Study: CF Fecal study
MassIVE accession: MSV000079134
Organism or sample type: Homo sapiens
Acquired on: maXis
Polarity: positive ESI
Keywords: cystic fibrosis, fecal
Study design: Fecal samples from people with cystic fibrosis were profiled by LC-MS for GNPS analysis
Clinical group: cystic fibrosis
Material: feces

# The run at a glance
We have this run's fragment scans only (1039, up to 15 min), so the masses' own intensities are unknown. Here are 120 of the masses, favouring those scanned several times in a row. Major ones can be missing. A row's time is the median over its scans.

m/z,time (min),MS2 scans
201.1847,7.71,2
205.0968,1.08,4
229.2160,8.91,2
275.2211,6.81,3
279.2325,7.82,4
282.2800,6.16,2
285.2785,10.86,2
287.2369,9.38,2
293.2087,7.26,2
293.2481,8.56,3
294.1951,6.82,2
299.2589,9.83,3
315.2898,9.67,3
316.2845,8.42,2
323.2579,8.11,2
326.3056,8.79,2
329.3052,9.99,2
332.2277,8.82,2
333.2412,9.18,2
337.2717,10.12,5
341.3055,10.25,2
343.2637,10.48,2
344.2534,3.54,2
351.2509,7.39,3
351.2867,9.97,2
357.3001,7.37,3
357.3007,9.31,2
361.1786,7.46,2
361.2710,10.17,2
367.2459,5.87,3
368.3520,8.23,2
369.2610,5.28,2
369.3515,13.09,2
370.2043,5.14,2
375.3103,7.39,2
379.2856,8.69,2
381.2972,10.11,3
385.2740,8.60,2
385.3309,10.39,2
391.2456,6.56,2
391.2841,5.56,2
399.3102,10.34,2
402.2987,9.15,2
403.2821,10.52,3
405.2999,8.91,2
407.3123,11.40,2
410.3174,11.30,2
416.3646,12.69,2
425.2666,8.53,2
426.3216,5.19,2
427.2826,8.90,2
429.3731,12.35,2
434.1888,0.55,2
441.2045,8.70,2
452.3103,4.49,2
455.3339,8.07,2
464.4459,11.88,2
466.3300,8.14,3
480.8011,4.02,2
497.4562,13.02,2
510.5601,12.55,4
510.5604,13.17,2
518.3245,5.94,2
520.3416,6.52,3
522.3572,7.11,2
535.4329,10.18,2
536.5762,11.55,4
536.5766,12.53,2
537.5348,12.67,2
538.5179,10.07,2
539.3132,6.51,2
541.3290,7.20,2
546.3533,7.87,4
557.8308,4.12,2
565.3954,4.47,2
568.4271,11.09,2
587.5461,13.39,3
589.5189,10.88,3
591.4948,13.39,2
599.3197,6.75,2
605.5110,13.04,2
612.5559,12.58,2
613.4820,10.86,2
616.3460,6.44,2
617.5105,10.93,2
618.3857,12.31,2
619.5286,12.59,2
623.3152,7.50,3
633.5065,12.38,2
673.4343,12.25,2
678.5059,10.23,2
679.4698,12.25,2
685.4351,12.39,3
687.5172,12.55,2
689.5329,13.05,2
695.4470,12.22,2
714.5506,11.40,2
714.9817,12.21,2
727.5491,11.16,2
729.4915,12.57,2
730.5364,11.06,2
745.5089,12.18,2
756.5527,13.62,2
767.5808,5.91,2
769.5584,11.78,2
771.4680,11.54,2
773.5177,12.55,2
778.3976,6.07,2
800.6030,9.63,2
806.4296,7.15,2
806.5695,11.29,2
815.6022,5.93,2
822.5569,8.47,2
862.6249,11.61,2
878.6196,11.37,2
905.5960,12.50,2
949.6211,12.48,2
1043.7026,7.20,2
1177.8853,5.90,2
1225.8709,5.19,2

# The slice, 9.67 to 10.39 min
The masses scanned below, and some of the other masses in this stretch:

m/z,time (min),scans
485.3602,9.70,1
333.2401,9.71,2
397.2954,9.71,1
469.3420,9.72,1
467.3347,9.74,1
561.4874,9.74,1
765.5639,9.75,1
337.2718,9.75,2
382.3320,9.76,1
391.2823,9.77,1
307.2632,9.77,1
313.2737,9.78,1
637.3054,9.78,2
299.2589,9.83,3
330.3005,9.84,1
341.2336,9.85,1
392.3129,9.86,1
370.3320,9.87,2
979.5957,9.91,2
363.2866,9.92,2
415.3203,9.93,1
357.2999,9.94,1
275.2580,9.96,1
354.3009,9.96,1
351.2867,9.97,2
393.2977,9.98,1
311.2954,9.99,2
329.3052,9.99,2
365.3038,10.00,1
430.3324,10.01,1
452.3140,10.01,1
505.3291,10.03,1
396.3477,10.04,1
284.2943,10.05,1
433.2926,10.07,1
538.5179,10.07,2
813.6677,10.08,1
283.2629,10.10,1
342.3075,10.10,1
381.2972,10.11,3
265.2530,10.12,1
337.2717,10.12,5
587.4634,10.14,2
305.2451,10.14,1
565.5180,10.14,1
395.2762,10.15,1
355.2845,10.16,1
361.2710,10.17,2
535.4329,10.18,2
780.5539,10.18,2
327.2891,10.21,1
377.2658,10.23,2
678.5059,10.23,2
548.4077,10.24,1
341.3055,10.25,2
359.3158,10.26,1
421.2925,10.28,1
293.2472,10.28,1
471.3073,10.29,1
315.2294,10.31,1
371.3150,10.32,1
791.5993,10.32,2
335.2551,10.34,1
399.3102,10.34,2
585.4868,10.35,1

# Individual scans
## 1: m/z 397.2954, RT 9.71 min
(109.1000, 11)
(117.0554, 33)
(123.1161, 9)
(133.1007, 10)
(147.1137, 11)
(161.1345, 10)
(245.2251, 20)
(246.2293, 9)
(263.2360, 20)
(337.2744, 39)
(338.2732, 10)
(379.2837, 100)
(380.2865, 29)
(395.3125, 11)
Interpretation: Ion formula probably C23H41O5+.
Peak assignments:
  379.2837: C23H39O4+ (H2O lost)
  337.2744: C21H37O3+ (C2H4O2 lost)
  263.2360: C18H31O+ (C5H10O4 lost)
  245.2251: C18H29+ (C5H12O5 lost)
  133.1007: C10H13+
  123.1161: C9H15+
  117.0554: C5H9O3+
  109.1000: C8H13+

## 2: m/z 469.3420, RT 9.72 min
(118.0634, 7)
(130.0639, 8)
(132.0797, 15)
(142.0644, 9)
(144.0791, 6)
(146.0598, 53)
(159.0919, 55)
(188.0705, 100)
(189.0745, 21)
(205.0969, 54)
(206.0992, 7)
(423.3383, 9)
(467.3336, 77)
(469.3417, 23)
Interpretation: Ion C29H45N2O3+, likely [M+H]+ of C29H44N2O3; structure open. Estimated probability 0.95. Likely class: Carboxylic acids and derivatives.
Peak assignments:
  469.3417: precursor
  423.3383: C28H43N2O+ (CH2O2 lost)
  205.0969: C11H13N2O2+
  188.0705: C11H10NO2+
  159.0919: C10H11N2+
  146.0598: C9H8NO+
  142.0644: C10H8N+
  132.0797: C9H10N+

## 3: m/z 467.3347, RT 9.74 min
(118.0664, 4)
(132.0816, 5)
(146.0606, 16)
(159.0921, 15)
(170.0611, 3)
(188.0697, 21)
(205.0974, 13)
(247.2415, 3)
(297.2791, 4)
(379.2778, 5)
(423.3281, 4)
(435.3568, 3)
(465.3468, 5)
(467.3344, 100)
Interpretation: Fragments with one fitting formula: 132.0816 C9H10N+. No formula scored well. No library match.

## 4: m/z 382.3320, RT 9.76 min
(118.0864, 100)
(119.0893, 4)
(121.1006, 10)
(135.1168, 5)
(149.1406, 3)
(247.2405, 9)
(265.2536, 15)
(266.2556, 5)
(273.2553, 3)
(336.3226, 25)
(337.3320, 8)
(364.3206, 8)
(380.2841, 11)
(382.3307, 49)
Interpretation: Ion formula C23H44NO3+; adduct and structure open. Estimated probability 1.00. Likely class: Carboxylic acids and derivatives.
Peak assignments:
  382.3307: precursor
  364.3206: C23H42NO2+ (H2O lost)
  265.2536: C18H33O+ (C5H11NO2 lost)
  247.2405: C18H31+ (C5H13NO3 lost)
  135.1168: C10H15+
  121.1006: C9H13+
  118.0864: C5H12NO2+

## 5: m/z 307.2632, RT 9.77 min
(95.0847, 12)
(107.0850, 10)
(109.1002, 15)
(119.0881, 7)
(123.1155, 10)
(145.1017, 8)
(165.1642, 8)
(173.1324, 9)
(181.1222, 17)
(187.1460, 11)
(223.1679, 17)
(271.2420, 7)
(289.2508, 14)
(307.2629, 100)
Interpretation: Ion formula C20H35O2+; adduct and structure open. Estimated probability 1.00.
Peak assignments:
  307.2629: precursor
  289.2508: C20H33O+ (H2O lost)
  271.2420: C20H31+ (2 H2O lost)
  223.1679: C14H23O2+ (C6H12 lost)
  181.1222: C11H17O2+ (C9H18 lost)
  165.1642: C12H21+ (C8H14O2 lost)
  145.1017: C11H13+
  109.1002: C8H13+ (C12H22O2 lost)
  107.0850: C8H11+
  95.0847: C7H11+

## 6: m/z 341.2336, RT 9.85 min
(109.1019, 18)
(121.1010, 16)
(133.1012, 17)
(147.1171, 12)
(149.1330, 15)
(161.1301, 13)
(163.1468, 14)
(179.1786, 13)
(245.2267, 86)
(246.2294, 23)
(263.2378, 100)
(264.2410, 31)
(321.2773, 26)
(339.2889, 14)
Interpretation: Fragments with one fitting formula: 149.1330 C11H17+, 147.1171 C11H15+, 133.1012 C10H13+, 121.1010 C9H13+, 109.1019 C8H13+. No formula scored well. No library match.

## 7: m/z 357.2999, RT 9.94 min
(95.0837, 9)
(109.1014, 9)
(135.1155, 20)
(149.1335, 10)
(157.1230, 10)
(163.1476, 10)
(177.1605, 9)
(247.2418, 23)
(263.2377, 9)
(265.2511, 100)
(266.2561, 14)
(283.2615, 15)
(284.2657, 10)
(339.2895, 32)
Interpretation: Tentative: MG 18:1 (C21H40O4, [M+H]+). Double-bond position and branching are not determined. Belongs to monoacylglycerol.
Peak assignments:
  339.2895: C21H39O3+ (H2O lost)
  283.2615: C18H35O2+ (C3H6O2 lost)
  265.2511: C18H33O+ (C3H8O3 lost)
  247.2418: C18H31+
  163.1476: C12H19+
  157.1230: C9H17O2+
  109.1014: C8H13+

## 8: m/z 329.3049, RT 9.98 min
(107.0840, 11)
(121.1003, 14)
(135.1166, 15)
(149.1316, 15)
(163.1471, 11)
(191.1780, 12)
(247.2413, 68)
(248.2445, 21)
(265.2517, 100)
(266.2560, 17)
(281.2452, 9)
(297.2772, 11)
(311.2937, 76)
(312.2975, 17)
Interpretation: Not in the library, but it fragments like Methyl 12-hydroxyoctadecanoate (CCCCCCC(O)CCCCCCCCCCC(=O)OC) offset by +14.0157 = +CH2. So [M+H]+ of C20H40O3. Likely change: one more CH2 (methylated form or homolog). The scaffold is a hypothesis.
Peak assignments:
  311.2937: C20H39O2+ (H2O lost)
  297.2772: C19H37O2+ (CH4O lost)
  265.2517: C18H33O+
  247.2413: C18H31+
  163.1471: C12H19+
  149.1316: C11H17+
  135.1166: C10H15+
  121.1003: C9H13+

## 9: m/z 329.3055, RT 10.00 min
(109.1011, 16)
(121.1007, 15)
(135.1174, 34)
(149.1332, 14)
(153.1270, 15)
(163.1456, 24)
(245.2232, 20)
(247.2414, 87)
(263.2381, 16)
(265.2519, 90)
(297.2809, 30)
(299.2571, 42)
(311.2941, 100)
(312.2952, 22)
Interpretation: Ion C20H41O3+, likely [M+H]+ of C20H40O3; structure open. Estimated probability 0.94.
Ranked candidates for C20H40O3 [M+H]+:
  ethyl 12-hydroxyoctadecanoate, CCCCCCC(O)CCCCCCCCCCC(=O)OCC (9%)
  ethyl 10-hydroxyoctadecanoate, CCCCCCCCC(O)CCCCCCCCC(=O)OCC (7%)
  ethyl 9-hydroxyoctadecanoate, CCCCCCCCCC(O)CCCCCCCC(=O)OCC (6%)
  none of these (78%)
Peak assignments:
  311.2941: C20H39O2+ (H2O lost)
  299.2571: C18H35O3+ (C2H6 lost)
  265.2519: C18H33O+
  263.2381: C18H31O+
  247.2414: C18H31+
  153.1270: C10H17O+
  149.1332: C11H17+
  135.1174: C10H15+
  121.1007: C9H13+
  109.1011: C8H13+

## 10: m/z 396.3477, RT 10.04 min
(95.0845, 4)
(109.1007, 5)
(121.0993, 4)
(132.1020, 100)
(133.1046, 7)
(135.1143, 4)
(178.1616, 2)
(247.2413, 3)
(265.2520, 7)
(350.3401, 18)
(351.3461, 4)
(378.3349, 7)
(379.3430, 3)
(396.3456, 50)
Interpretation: A weak lead: FA 18:1 amide of leucine, C24H45NO3, [M+H]+. Estimated probability 0.65.
Peak assignments:
  396.3456: precursor
  378.3349: C24H44NO2+ (H2O lost)
  350.3401: C23H44NO+ (CH2O2 lost)
  265.2520: C18H33O+ (C6H13NO2 lost)
  132.1020: C6H14NO2+
  109.1007: C8H13+

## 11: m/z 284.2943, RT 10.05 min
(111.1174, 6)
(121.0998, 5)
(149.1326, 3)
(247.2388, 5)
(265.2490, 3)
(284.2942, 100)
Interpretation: Ion formula C18H38NO+; adduct and structure open.

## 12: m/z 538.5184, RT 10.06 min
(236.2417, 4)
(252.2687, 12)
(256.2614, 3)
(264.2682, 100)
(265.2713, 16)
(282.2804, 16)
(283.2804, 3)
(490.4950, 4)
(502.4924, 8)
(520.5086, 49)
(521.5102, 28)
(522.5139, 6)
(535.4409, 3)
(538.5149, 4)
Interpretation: Lipid: Cer 18:1;O2/16:0 (C34H67NO3, [M+H]+).
Peak assignments:
  538.5149: precursor
  520.5086: C34H66NO2+ (H2O lost)
  282.2804: C18H36NO+
  264.2682: C18H34N+
  252.2687: C17H34N+

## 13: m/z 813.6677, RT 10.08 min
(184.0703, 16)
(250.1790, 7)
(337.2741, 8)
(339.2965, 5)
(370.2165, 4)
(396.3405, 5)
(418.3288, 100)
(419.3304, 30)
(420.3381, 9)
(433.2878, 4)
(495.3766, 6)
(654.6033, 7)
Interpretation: Appears at about the same time as scan 10, and the two masses fit one molecule, C24H45NO3, as [M+H]+ there and [2M+Na]+ here. A weak lead: FA 18:1 amide of leucine, C24H45NO3, [2M+Na]+. Another ion of the same compound would help confirm this. Estimated probability 0.66.
Peak assignments:
  654.6033: C40H80NO5+ (C8H10NNaO lost)
  339.2965: C18H40N2NaO2+
  337.2741: C21H37O3+
  250.1790: C15H24NO2+

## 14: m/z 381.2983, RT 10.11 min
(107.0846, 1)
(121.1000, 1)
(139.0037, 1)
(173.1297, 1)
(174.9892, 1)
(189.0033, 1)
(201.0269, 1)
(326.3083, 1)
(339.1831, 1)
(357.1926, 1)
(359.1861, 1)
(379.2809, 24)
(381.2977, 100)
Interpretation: Ion formula C21H42NaO4+; adduct and structure open. Another ion of the same compound would help confirm this.

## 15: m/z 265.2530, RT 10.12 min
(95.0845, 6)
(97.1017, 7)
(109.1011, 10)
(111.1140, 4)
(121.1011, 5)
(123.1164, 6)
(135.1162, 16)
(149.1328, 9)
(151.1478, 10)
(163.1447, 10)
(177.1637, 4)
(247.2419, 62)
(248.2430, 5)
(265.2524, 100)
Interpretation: Ion C18H33O+, likely [M+H]+ of C18H32O; structure open. Estimated probability 0.71.
Peak assignments:
  265.2524: precursor
  247.2419: C18H31+ (H2O lost)
  177.1637: C13H21+ (C5H12O lost)
  151.1478: C11H19+ (C7H14O lost)
  149.1328: C11H17+ (C7H16O lost)
  135.1162: C10H15+ (C8H18O lost)
  123.1164: C9H15+ (C9H18O lost)
  121.1011: C9H13+ (C9H20O lost)
  109.1011: C8H13+ (C10H20O lost)
  97.1017: C7H13+ (C11H20O lost)
  95.0845: C7H11+ (C11H22O lost)

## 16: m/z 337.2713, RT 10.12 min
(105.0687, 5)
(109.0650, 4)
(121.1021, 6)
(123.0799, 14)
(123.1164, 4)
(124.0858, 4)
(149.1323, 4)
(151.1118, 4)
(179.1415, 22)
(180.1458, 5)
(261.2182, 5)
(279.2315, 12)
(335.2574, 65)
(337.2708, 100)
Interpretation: Fragments with one fitting formula: 123.1164 C9H15+, 109.0650 C7H9O+. No formula scored well. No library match.

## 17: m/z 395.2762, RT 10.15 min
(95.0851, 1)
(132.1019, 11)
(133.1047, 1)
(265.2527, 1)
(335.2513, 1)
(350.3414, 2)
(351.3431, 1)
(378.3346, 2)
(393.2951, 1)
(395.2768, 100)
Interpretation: Ion formula probably C21H40NaO5+. Another ion of the same compound would help confirm this.

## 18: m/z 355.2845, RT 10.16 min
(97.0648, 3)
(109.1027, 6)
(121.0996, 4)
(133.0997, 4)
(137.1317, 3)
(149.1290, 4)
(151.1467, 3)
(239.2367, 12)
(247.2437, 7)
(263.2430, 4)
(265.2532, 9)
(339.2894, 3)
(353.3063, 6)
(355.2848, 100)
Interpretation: Ion C21H39O4+, likely [M+H]+ of C21H38O4; structure open.

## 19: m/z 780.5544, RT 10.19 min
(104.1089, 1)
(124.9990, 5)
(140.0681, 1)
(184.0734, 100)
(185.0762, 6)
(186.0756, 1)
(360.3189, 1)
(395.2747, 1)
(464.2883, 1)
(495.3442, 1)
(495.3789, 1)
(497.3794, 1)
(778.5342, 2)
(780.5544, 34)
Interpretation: Lipid: PC 36:5 (C44H78NO8P, [M+H]+).
Peak assignments:
  780.5544: precursor
  184.0734: C5H15NO4P+
  124.9990: C2H6O4P+

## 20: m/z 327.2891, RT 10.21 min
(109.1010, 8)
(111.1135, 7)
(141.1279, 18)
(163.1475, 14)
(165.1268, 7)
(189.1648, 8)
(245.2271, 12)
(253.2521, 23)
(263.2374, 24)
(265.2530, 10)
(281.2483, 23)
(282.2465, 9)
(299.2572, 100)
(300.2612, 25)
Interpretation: Ion C20H39O3+, likely [M+H]+ of C20H38O3; structure open. Estimated probability 0.94.
Ranked candidates for C20H38O3 [M+H]+:
  ethyl 10-oxooctadecanoate, CCCCCCCCC(=O)CCCCCCCCC(=O)OCC (25%)
  none of these (75%)
Peak assignments:
  299.2572: C18H35O3+ (C2H4 lost)
  281.2483: C18H33O2+ (C2H6O lost)
  265.2530: C18H33O+ (C2H6O2 lost)
  263.2374: C18H31O+
  253.2521: C17H33O+ (C3H6O2 lost)
  245.2271: C18H29+
  165.1268: C11H17O+
  163.1475: C12H19+
  141.1279: C9H17O+ (C11H22O2 lost)
  109.1010: C8H13+

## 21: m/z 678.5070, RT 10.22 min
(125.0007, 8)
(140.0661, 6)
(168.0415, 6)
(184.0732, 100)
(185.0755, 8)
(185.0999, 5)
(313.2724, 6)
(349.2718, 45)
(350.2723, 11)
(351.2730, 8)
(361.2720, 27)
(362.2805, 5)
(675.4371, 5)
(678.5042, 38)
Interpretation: Level 3: PC 28:0 | C36H72NO8P | [M+H]+.
Peak assignments:
  678.5042: precursor
  362.2805: C19H41NO3P+
  361.2720: C23H37O3+
  349.2718: C22H37O3+
  313.2724: C19H37O3+
  184.0732: C5H15NO4P+
  168.0415: C4H11NO4P+

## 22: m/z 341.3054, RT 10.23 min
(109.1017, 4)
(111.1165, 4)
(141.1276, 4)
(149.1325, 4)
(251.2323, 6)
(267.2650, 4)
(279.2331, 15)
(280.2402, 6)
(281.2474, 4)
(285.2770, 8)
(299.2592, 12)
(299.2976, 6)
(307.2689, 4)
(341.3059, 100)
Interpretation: Ion formula probably C21H41O3+. Estimated probability 0.77.
Peak assignments:
  341.3059: precursor
  299.2592: C18H35O3+ (C3H6 lost)
  285.2770: C18H37O2+ (C3H4O lost)
  281.2474: C18H33O2+ (C3H8O lost)
  279.2331: C18H31O2+
  149.1325: C11H17+
  141.1276: C9H17O+
  111.1165: C8H15+
  109.1017: C8H13+

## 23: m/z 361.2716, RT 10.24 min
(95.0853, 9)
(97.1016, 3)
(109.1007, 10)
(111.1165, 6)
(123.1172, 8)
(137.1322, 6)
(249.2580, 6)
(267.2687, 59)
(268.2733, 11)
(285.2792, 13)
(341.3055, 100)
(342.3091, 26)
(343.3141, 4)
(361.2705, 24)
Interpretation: Fragments with one fitting formula: 137.1322 C10H17+, 123.1172 C9H15+, 111.1165 C8H15+, 109.1007 C8H13+, 95.0853 C7H11+. No formula scored well. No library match.

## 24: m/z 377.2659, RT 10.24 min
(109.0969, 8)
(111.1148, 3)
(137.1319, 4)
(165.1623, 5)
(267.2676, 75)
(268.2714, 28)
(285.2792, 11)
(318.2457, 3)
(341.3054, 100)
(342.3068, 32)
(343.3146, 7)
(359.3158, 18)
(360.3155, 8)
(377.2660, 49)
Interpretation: Comes out with scan 18, and the two masses fit one molecule, C21H38O4, as [M+H]+ there and [M+Na]+ here. The ion is then C21H38NaO4+.

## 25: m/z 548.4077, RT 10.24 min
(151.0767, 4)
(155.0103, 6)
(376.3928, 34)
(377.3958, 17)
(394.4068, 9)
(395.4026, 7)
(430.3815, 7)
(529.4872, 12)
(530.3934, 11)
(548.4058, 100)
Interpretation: Likely the lipid LPE O-24:2 (C29H58NO6P, [M+H]+). Estimated probability 0.79.
Peak assignments:
  548.4058: precursor
  530.3934: C29H57NO5P+ (H2O lost)
  376.3928: C26H50N+ (C3H9O6P lost)
  155.0103: C3H8O5P+

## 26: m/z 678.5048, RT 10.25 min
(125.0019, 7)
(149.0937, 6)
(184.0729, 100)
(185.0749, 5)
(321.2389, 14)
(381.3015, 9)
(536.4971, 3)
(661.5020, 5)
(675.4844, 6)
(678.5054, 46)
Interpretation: phosphatidylcholine; PC 28:0; C36H72NO8P; [M+H]+.
Peak assignments:
  678.5054: precursor
  381.3015: C23H41O4+
  184.0729: C5H15NO4P+

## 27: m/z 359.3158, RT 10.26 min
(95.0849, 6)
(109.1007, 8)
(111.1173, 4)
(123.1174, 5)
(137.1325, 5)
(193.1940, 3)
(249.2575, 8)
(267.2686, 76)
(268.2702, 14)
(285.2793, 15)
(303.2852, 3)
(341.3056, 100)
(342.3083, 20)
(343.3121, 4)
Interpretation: Ion formula C21H43O4+; adduct and structure open. Estimated probability 1.00. Likely class: Glycerolipids.
Peak assignments:
  341.3056: C21H41O3+ (H2O lost)
  285.2793: C18H37O2+ (C3H6O2 lost)
  267.2686: C18H35O+ (C3H8O3 lost)
  249.2575: C18H33+
  137.1325: C10H17+
  123.1174: C9H15+
  109.1007: C8H13+
  95.0849: C7H11+

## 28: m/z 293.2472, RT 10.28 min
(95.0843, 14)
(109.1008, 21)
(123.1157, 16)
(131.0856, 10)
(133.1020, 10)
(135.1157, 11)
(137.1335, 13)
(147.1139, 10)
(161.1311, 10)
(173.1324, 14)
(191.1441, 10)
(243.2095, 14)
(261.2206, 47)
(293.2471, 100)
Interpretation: A weak lead: FA 18:3 methyl ester, C19H32O2, [M+H]+.

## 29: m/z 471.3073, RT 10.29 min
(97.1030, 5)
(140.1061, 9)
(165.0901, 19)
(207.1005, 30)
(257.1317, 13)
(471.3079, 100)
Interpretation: Tentative formulas, best first: C24H43N2O7+, score 0.14. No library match.

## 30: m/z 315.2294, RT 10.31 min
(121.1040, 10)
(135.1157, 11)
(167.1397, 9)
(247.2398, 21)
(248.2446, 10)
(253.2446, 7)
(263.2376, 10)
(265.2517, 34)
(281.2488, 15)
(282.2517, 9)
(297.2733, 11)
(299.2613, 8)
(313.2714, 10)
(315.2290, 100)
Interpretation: Comes out with scan 28, and together they fit one molecule, C19H32O2, as [M+H]+ there and [M+Na]+ here. So this ion is probably C19H32NaO2+.

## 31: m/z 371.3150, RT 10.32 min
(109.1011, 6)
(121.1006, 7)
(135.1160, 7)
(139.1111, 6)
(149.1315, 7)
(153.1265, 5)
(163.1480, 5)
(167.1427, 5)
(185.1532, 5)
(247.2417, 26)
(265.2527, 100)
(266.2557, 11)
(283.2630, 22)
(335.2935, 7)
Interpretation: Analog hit: FA 18:1 | [M+H]+ | delta +88.0524 | +C4H8O2. So [M+H]+ of C22H42O4. The scaffold is a hypothesis.
Peak assignments:
  335.2935: C22H39O2+ (2 H2O lost)
  265.2527: C18H33O+ (C4H10O3 lost)
  185.1532: C11H21O2+ (C11H22O2 lost)
  167.1427: C11H19O+
  163.1480: C12H19+
  153.1265: C10H17O+
  149.1315: C11H17+
  139.1111: C9H15O+
  135.1160: C10H15+
  121.1006: C9H13+
  109.1011: C8H13+

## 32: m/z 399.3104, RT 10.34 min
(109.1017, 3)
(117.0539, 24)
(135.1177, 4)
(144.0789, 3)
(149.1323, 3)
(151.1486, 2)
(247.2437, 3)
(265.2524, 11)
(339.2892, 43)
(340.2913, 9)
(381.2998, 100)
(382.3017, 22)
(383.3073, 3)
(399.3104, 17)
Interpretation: Ion formula probably C23H43O5+.
Peak assignments:
  399.3104: precursor
  381.2998: C23H41O4+ (H2O lost)
  339.2892: C21H39O3+ (C2H4O2 lost)
  265.2524: C18H33O+ (C5H10O4 lost)
  117.0539: C5H9O3+

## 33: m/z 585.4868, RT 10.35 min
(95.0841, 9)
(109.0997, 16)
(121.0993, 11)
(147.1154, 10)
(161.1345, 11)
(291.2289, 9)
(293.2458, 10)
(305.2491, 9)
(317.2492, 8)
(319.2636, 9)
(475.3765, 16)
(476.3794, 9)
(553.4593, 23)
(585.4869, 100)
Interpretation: Appears at about the same time as scan 28, and together they fit one molecule, C19H32O2, as [M+H]+ there and [2M+H]+ here. The ion is then C38H65O4+.

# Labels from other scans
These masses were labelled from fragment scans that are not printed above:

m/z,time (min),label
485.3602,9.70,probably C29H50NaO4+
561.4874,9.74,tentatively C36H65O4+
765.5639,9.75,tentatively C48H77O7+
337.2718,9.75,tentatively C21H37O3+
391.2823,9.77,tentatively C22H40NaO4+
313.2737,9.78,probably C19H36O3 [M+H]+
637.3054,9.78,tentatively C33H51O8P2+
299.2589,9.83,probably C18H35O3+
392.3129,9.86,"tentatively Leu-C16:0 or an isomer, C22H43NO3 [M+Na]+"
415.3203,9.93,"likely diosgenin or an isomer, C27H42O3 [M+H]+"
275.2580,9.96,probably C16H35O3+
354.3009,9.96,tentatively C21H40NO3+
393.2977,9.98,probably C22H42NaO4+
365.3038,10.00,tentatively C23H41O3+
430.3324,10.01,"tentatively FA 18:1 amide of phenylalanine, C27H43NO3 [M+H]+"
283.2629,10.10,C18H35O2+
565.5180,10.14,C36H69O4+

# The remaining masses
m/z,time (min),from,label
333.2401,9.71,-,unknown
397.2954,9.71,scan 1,tentatively C23H41O5+
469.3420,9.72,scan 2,probably C29H44N2O3 [M+H]+
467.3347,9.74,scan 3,unknown
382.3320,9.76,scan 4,C23H44NO3+
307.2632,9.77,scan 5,C20H35O2+
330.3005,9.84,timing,probably [M+NH4]+ of the molecule that gives 313.2737 (C19H36O3)
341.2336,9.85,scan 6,unknown
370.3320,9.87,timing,probably [M+H]+ of the molecule that gives 392.3129 (tentatively Leu-C16:0 or an isomer)
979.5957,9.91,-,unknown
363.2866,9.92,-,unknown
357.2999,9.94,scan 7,"tentatively MG 18:1 or an isomer, C21H40O4 [M+H]+"
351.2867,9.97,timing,probably [M+Na]+ of the molecule that gives 329.3052 (C20H40O3)
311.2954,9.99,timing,probably [M+H-H2O]+ of the molecule that gives 329.3052 (C20H40O3)
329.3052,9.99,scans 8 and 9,probably C20H40O3 [M+H]+
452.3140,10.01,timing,probably [M+Na]+ of the molecule that gives 430.3324 (tentatively FA 18:1 amide of phenylalanine)
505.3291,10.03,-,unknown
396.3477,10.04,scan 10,"tentatively FA 18:1 amide of leucine, C24H45NO3 [M+H]+"
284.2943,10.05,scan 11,probably C18H38NO+
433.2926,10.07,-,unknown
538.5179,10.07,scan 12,"Cer 18:1;O2/16:0, C34H67NO3 [M+H]+"
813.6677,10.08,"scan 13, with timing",probably [2M+Na]+ of the molecule that gives 396.3477 (tentatively FA 18:1 amide of leucine)
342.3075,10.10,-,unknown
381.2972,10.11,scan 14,probably C21H42NaO4+
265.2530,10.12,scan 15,probably C18H32O [M+H]+
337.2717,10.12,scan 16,unknown
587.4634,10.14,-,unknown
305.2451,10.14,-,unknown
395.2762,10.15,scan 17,tentatively C21H40NaO5+
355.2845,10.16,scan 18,probably C21H38O4 [M+H]+
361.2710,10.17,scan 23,unknown
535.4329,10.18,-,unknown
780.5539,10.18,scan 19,"PC 36:5, C44H78NO8P [M+H]+"
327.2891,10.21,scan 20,probably C20H38O3 [M+H]+
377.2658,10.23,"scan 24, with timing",probably [M+Na]+ of the molecule that gives 355.2845 (C21H38O4)
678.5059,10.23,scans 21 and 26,"PC 28:0, C36H72NO8P [M+H]+"
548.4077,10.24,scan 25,"likely LPE O-24:2, C29H58NO6P [M+H]+"
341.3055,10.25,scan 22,tentatively C21H41O3+
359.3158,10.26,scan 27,C21H43O4+
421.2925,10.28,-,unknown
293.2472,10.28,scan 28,"tentatively FA 18:3 methyl ester, C19H32O2 [M+H]+"
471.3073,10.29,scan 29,unknown
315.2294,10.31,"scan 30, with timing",probably [M+Na]+ of the molecule that gives 293.2472 (tentatively FA 18:3 methyl ester)
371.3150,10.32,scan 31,probably C22H42O4 [M+H]+
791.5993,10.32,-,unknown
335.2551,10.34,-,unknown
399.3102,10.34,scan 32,tentatively C23H43O5+
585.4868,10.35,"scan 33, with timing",probably [2M+H]+ of the molecule that gives 293.2472 (tentatively FA 18:3 methyl ester)

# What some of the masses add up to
- At 9.78 min, 2 masses probably come from one molecule, C19H36O3: 313.2737 [M+H]+ and 330.3005 [M+NH4]+.
- At 9.86 min, 2 masses probably come from one molecule, tentatively Leu-C16:0 or an isomer (C22H43NO3): 392.3129 [M+Na]+ and 370.3320 [M+H]+.
- At 9.99 min, 3 masses probably come from one molecule, C20H40O3: 329.3052 [M+H]+, 351.2867 [M+Na]+ and 311.2954 [M+H-H2O]+.
- At 10.01 min, 2 masses probably come from one molecule, tentatively FA 18:1 amide of phenylalanine (C27H43NO3): 430.3324 [M+H]+ and 452.3140 [M+Na]+.
- At 10.04 min, 2 masses probably come from one molecule, tentatively FA 18:1 amide of leucine (C24H45NO3): 396.3477 [M+H]+ and 813.6677 [2M+Na]+.
- At 10.16 min, 2 masses probably come from one molecule, C21H38O4: 355.2845 [M+H]+ and 377.2658 [M+Na]+.
- At 10.28 min, 3 masses probably come from one molecule, tentatively FA 18:3 methyl ester (C19H32O2): 293.2472 [M+H]+, 315.2294 [M+Na]+ and 585.4868 [2M+H]+.